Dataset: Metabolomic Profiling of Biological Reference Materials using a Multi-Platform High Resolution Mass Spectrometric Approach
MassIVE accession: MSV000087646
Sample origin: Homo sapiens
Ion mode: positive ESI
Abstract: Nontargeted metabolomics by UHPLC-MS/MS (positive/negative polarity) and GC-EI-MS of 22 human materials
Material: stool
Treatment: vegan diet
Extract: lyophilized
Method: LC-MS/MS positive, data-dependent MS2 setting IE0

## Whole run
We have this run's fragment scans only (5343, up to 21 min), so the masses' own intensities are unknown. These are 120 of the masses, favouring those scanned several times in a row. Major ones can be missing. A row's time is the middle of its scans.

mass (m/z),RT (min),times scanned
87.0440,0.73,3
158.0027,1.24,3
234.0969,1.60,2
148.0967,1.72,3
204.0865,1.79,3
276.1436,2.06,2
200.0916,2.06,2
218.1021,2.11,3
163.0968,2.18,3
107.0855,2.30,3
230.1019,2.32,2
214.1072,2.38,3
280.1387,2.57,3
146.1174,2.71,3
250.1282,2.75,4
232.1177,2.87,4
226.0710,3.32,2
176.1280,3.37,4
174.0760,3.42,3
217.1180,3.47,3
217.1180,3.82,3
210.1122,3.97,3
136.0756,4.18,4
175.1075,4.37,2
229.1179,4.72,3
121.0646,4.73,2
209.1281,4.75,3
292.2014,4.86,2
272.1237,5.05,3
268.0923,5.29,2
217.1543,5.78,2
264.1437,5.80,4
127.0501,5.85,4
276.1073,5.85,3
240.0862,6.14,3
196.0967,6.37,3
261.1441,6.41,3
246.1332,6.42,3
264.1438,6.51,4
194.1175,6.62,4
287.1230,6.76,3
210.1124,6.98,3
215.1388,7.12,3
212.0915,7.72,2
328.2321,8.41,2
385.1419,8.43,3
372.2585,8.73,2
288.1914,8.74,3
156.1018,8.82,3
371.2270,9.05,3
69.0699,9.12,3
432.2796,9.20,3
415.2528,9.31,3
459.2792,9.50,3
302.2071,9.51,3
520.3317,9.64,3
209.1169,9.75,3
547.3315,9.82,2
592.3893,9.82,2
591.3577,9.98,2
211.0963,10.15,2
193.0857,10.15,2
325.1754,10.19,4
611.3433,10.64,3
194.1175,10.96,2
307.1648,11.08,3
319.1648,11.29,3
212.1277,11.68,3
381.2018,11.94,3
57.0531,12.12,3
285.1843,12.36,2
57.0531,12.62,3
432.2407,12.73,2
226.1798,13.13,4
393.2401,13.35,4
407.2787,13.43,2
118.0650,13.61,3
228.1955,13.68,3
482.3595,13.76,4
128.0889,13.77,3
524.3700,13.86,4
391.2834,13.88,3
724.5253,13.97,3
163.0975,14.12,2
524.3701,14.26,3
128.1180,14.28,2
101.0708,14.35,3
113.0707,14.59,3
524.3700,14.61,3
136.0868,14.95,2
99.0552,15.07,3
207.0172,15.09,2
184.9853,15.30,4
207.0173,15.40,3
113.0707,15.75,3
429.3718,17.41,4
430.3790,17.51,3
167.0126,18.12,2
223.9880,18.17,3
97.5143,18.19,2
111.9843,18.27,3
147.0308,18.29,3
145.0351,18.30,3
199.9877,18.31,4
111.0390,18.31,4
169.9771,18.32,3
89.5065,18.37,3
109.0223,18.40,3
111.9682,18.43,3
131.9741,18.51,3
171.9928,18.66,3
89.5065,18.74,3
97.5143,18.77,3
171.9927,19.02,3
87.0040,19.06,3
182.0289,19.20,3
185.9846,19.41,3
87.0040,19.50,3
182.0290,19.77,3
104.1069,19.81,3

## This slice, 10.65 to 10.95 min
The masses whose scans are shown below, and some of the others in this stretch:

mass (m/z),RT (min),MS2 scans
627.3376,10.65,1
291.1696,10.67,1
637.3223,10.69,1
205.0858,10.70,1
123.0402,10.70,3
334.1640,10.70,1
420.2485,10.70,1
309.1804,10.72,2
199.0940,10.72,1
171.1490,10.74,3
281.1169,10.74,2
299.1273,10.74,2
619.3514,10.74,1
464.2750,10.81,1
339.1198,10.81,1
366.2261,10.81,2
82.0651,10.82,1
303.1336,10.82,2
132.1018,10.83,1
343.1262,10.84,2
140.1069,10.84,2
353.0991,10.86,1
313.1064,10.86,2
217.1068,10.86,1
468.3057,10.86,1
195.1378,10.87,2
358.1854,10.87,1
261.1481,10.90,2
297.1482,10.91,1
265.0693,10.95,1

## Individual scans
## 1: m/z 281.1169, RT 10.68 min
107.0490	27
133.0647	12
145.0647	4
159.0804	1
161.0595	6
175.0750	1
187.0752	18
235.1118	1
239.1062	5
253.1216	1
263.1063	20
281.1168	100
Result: Ion formula C18H17O3+; adduct and structure open. Confidence 1.00.
Assigned peaks: m/z 281.1168 C18H17O3+ (precursor) | m/z 263.1063 C18H15O2+ (H2O lost) | m/z 239.1062 C16H15O2+ (C2H2O lost) | m/z 235.1118 C17H15O+ (CH2O2 lost) | m/z 187.0752 C12H11O2+ (C6H6O lost) | m/z 161.0595 C10H9O2+ | m/z 159.0804 C11H11O+ | m/z 145.0647 C10H9O+ | m/z 133.0647 C9H9O+ | m/z 107.0490 C7H7O+

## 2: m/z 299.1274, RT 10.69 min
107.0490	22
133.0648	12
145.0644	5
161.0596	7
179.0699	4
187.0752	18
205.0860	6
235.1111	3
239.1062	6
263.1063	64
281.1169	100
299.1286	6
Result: Putatively Enterolactone (C18H18O4, [M+H]+): Oc1cccc(CC2COC(=O)C2Cc2cccc(O)c2)c1.
Assigned peaks: m/z 299.1286 C18H19O4+ (precursor) | m/z 281.1169 C18H17O3+ (H2O lost) | m/z 263.1063 C18H15O2+ (2 H2O lost) | m/z 239.1062 C16H15O2+ (C2H4O2 lost) | m/z 235.1111 C17H15O+ (CH2O2 + H2O lost) | m/z 205.0860 C12H13O3+ (C6H6O lost) | m/z 187.0752 C12H11O2+ | m/z 179.0699 C10H11O3+ | m/z 161.0596 C10H9O2+ | m/z 145.0644 C10H9O+ | m/z 133.0648 C9H9O+ | m/z 107.0490 C7H7O+

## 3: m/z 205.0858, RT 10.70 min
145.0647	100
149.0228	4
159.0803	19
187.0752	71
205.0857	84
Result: Ion formula C12H13O3+; adduct and structure open. Confidence 1.00.
Assigned peaks: m/z 205.0857 C12H13O3+ (precursor) | m/z 187.0752 C12H11O2+ (H2O lost) | m/z 159.0803 C11H11O+ (CH2O2 lost) | m/z 145.0647 C10H9O+ (C2H4O2 lost)

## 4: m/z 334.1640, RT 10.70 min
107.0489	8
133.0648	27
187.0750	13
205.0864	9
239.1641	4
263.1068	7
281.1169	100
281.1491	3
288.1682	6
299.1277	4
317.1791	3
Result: Ion C18H24NO5+, likely [M+NH4]+ of C18H20O5; structure open. Confidence 0.95.
Assigned peaks: m/z 281.1169 C18H17O3+ (2 H2O + NH3 lost) | m/z 263.1068 C18H15O2+ | m/z 205.0864 C12H13O3+ | m/z 187.0750 C12H11O2+ | m/z 133.0648 C9H9O+ | m/z 107.0489 C7H7O+

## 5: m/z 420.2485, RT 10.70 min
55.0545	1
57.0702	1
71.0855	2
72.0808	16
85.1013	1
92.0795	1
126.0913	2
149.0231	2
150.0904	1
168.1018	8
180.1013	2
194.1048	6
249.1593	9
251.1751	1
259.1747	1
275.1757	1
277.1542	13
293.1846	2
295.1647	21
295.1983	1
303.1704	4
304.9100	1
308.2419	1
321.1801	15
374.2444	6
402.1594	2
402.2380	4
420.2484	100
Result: Ion formula C22H34N3O5+; adduct and structure open. Confidence 0.99.
Assigned peaks: m/z 420.2484 C22H34N3O5+ (precursor) | m/z 402.2380 C22H32N3O4+ (H2O lost) | m/z 374.2444 C21H32N3O3+ (CH2O2 lost) | m/z 321.1801 C17H25N2O4+ (C5H9NO lost) | m/z 303.1704 C17H23N2O3+ | m/z 295.1647 C15H23N2O4+ | m/z 277.1542 C15H21N2O3+ | m/z 275.1757 C16H23N2O2+ | m/z 251.1751 C14H23N2O2+ | m/z 249.1593 C14H21N2O2+ | m/z 194.1048 C10H14N2O2+• | m/z 180.1013 C10H14NO2+ | m/z 168.1018 C9H14NO2+ | m/z 150.0904 C9H12NO+ | m/z 149.0231 C8H5O3+ | m/z 126.0913 C7H12NO+ | m/z 85.1013 C6H13+ | m/z 72.0808 C4H10N+ | m/z 71.0855 C5H11+ | m/z 57.0702 C4H9+

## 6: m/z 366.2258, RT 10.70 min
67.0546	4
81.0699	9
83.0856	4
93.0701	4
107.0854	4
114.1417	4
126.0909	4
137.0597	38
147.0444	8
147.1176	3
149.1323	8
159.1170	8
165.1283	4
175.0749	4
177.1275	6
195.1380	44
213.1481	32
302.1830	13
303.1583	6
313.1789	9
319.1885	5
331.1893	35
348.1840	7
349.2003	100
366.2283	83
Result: Best ion formula, uncertain: C20H32NO5+. Confidence 0.66.
Assigned peaks: m/z 366.2283 C20H32NO5+ (precursor) | m/z 349.2003 C20H29O5+ (NH3 lost) | m/z 331.1893 C20H27O4+ (H2O + NH3 lost) | m/z 313.1789 C20H25O3+ (2 H2O + NH3 lost) | m/z 303.1583 C18H23O4+ | m/z 213.1481 C12H21O3+ | m/z 195.1380 C12H19O2+ | m/z 177.1275 C12H17O+ | m/z 175.0749 C11H11O2+ | m/z 159.1170 C12H15+ | m/z 149.1323 C11H17+ | m/z 147.0444 C9H7O2+ | m/z 137.0597 C8H9O2+ | m/z 107.0854 C8H11+ | m/z 93.0701 C7H9+ | m/z 81.0699 C6H9+ | m/z 67.0546 C5H7+

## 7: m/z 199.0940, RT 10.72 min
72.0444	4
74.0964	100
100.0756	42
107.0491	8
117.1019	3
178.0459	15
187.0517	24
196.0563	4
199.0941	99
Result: No formula scored well. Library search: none.

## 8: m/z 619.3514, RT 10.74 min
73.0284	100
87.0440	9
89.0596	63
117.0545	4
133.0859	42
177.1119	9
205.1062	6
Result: Ion formula C27H55O15+; adduct and structure open. Confidence 0.94. Likely class: Carboxylic acids and derivatives.
Assigned peaks: m/z 205.1062 C9H17O5+ | m/z 177.1119 C8H17O4+ | m/z 133.0859 C6H13O3+ | m/z 89.0596 C4H9O2+ | m/z 87.0440 C4H7O2+ | m/z 73.0284 C3H5O2+

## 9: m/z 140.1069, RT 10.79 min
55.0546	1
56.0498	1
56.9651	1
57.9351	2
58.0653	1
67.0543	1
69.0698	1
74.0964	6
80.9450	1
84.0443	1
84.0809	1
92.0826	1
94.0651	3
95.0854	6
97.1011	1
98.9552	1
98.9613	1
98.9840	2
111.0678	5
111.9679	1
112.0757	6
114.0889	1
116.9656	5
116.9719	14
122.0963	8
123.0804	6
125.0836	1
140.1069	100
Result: Ion C8H14NO+, likely [M+H]+ of C8H13NO; structure open. Confidence 0.80.
Assigned peaks: m/z 140.1069 C8H14NO+ (precursor) | m/z 123.0804 C8H11O+ (NH3 lost) | m/z 122.0963 C8H12N+ (H2O lost) | m/z 112.0757 C6H10NO+ (C2H4 lost) | m/z 97.1011 C7H13+ (HNCO lost) | m/z 95.0854 C7H11+ (CH3NO lost) | m/z 94.0651 C6H8N+ (C2H6O lost) | m/z 84.0809 C5H10N+ (C3H4O lost) | m/z 84.0443 C4H6NO+ (C4H8 lost) | m/z 74.0964 C4H12N+ (C4H2O lost) | m/z 69.0698 C5H9+ (C3H5NO lost) | m/z 67.0543 C5H7+ (C3H7NO lost) | m/z 56.0498 C3H6N+ (C5H8O lost) | m/z 55.0546 C4H7+ (C4H7NO lost)

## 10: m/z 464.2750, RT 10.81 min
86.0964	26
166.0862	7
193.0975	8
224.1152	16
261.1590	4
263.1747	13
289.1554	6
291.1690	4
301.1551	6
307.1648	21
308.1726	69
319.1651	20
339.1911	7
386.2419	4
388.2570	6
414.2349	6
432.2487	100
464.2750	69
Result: Ion C24H38N3O6+, likely [M+H]+ of C24H37N3O6; structure open. Confidence 0.79.
Assigned peaks: m/z 464.2750 C24H38N3O6+ (precursor) | m/z 432.2487 C23H34N3O5+ (CH4O lost) | m/z 339.1911 C17H27N2O5+ | m/z 319.1651 C17H23N2O4+ | m/z 308.1726 C16H24N2O4+• | m/z 307.1648 C16H23N2O4+ | m/z 301.1551 C17H21N2O3+ | m/z 289.1554 C16H21N2O3+ | m/z 263.1747 C15H23N2O2+ | m/z 261.1590 C15H21N2O2+ | m/z 224.1152 C11H16N2O3+• | m/z 193.0975 C10H13N2O2+ | m/z 166.0862 C9H12NO2+ | m/z 86.0964 C5H12N+

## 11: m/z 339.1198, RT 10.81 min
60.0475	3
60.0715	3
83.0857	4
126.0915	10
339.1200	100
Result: Best ion formula, uncertain: C18H20NaO5+. This ion alone may not settle the call.

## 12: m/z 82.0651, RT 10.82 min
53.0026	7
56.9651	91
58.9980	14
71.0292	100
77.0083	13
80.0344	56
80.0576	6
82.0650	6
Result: Ion formula C5H8N+; adduct and structure open. This ion alone may not settle the call. Some main peaks are unassigned, so the spectrum may be mixed.

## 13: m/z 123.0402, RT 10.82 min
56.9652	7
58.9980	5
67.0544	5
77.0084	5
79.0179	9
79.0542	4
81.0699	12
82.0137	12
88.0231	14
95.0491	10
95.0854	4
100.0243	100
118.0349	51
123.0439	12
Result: Probably not a sample metabolite as such: magnesium adduct ion, MgC4H7N2O+. Confidence 0.92.

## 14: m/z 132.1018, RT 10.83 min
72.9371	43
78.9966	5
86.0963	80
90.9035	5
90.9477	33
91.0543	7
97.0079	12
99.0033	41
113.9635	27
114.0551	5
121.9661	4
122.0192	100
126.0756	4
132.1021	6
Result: Ion C6H14NO2+, likely [M+H]+ of C6H13NO2; structure open. Some main peaks are unassigned, so the spectrum may be mixed.

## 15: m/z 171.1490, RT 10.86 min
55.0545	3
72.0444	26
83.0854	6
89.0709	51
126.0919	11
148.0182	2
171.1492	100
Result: Ion C9H19N2O+, likely [M+H]+ of C9H18N2O; structure open. Confidence 0.88.
Candidates for C9H18N2O [M+H]+, with the chance of each: 3-Cyclohexyl-1,1-dimethylurea, CN(C)C(=O)NC1CCCCC1 (0.27) | something else (0.73)
Assigned peaks: m/z 171.1492 C9H19N2O+ (precursor) | m/z 126.0919 C7H12NO+ (C2H7N lost) | m/z 89.0709 C3H9N2O+ (C6H10 lost) | m/z 83.0854 C6H11+ (C3H8N2O lost) | m/z 72.0444 C3H6NO+ (C6H13N lost) | m/z 55.0545 C4H7+

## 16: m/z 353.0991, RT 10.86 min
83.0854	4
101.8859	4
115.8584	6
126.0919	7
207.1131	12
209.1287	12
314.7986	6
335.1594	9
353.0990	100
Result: Best ion formula, uncertain: C18H18NaO6+. This ion alone may not settle the call.

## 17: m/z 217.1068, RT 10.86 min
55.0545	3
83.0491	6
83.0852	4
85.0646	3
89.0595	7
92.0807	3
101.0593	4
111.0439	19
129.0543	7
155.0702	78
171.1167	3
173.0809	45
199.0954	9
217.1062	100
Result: [M+H]+ of C10H16O5; a weak lead is Lactone G (AA-DEG), O=C1CCCCC(=O)OCCOCCO1 or something close to it. Confidence 0.61.
Candidates for C10H16O5 [M+H]+, with the chance of each: Lactone G (AA-DEG), O=C1CCCCC(=O)OCCOCCO1 (0.35) | something else (0.65)
Assigned peaks: m/z 217.1062 C10H17O5+ (precursor) | m/z 199.0954 C10H15O4+ (H2O lost) | m/z 173.0809 C8H13O4+ (C2H4O lost) | m/z 155.0702 C8H11O3+ (C2H6O2 lost) | m/z 129.0543 C6H9O3+ (C4H8O2 lost) | m/z 111.0439 C6H7O2+ | m/z 101.0593 C5H9O2+ | m/z 89.0595 C4H9O2+ | m/z 83.0852 C6H11+ | m/z 83.0491 C5H7O+

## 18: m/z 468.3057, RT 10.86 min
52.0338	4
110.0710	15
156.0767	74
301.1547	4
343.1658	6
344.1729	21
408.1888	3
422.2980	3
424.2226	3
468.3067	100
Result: Ion C24H42N3O6+, likely [M+H]+ of C24H41N3O6; structure open. A better scan would help confirm this. Confidence 0.83.
Assigned peaks: m/z 468.3067 C24H42N3O6+ (precursor) | m/z 156.0767 C6H10N3O2+ | m/z 110.0710 C5H8N3+

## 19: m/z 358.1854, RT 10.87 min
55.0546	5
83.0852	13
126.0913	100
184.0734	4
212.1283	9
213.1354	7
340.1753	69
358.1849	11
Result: Best ion formula, uncertain: C17H28NO7+. This ion alone may not settle the call. Confidence 0.61.
Assigned peaks: m/z 358.1849 C17H28NO7+ (precursor) | m/z 340.1753 C17H26NO6+ (H2O lost) | m/z 212.1283 C11H18NO3+ | m/z 126.0913 C7H12NO+ | m/z 83.0852 C6H11+ | m/z 55.0546 C4H7+

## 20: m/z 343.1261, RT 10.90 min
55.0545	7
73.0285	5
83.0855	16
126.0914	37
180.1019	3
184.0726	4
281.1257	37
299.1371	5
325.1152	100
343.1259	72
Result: Best ion formula, uncertain: C16H20N2NaO5+. This ion alone may not settle the call. Confidence 0.66.
Assigned peaks: m/z 343.1259 C16H20N2NaO5+ (precursor) | m/z 325.1152 C16H18N2NaO4+ (H2O lost) | m/z 299.1371 C15H20N2NaO3+ (CO2 lost) | m/z 281.1257 C15H18N2NaO2+ (CH2O3 lost) | m/z 126.0914 C7H12NO+ | m/z 83.0855 C6H11+ | m/z 73.0285 C3H5O2+ | m/z 55.0545 C4H7+

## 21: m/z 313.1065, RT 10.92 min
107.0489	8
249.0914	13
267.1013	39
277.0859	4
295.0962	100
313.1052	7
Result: Ion C18H17O5+, likely [M+H]+ of C18H16O5; structure open. Confidence 0.88.
Assigned peaks: m/z 313.1052 C18H17O5+ (precursor) | m/z 295.0962 C18H15O4+ (H2O lost) | m/z 267.1013 C17H15O3+ (CH2O2 lost) | m/z 249.0914 C17H13O2+ (CH2O2 + H2O lost) | m/z 107.0489 C7H7O+

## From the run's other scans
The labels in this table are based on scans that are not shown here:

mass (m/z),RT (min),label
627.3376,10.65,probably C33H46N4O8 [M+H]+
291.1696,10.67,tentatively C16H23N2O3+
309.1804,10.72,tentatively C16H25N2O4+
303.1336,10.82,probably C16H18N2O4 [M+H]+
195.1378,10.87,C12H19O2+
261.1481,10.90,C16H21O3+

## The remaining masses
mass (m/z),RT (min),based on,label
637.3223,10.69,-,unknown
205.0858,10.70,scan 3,C12H13O3+
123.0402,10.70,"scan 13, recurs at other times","probably a magnesium adduct ion (perhaps background, or a peak's tail)"
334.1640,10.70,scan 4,probably C18H20O5 [M+NH4]+
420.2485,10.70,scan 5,C22H34N3O5+
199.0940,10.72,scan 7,unknown
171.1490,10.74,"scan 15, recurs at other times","probably C9H18N2O [M+H]+ (perhaps background, or a peak's tail)"
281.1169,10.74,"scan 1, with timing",probably [M+H-H2O]+ of the molecule that gives 299.1273 (putatively Enterolactone)
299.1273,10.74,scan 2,"putatively Enterolactone, C18H18O4 [M+H]+"
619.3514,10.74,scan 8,"C27H55O15+, in a PEG-type series, so probably a contaminant"
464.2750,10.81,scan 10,probably C24H37N3O6 [M+H]+
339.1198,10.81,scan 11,tentatively C18H20NaO5+
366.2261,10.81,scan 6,tentatively C20H32NO5+
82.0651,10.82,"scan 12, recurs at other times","probably C5H8N+ (the spectrum may be mixed) (perhaps background, or a peak's tail)"
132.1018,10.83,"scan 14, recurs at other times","probably C6H13NO2 [M+H]+ (the spectrum may be mixed) (perhaps background, or a peak's tail)"
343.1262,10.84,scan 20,tentatively C16H20N2NaO5+
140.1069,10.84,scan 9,probably C8H13NO [M+H]+
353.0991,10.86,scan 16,tentatively C18H18NaO6+
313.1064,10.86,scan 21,probably C18H16O5 [M+H]+
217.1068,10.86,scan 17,"tentatively Lactone G (AA-DEG) or an isomer, C10H16O5 [M+H]+, usually a lab contaminant"
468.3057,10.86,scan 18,probably C24H41N3O6 [M+H]+
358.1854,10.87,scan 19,tentatively C17H28NO7+
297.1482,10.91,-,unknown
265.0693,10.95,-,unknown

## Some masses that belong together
- At 10.74 min, 2 masses probably come from one molecule, putatively Enterolactone (C18H18O4): 299.1273 [M+H]+ and 281.1169 [M+H-H2O]+.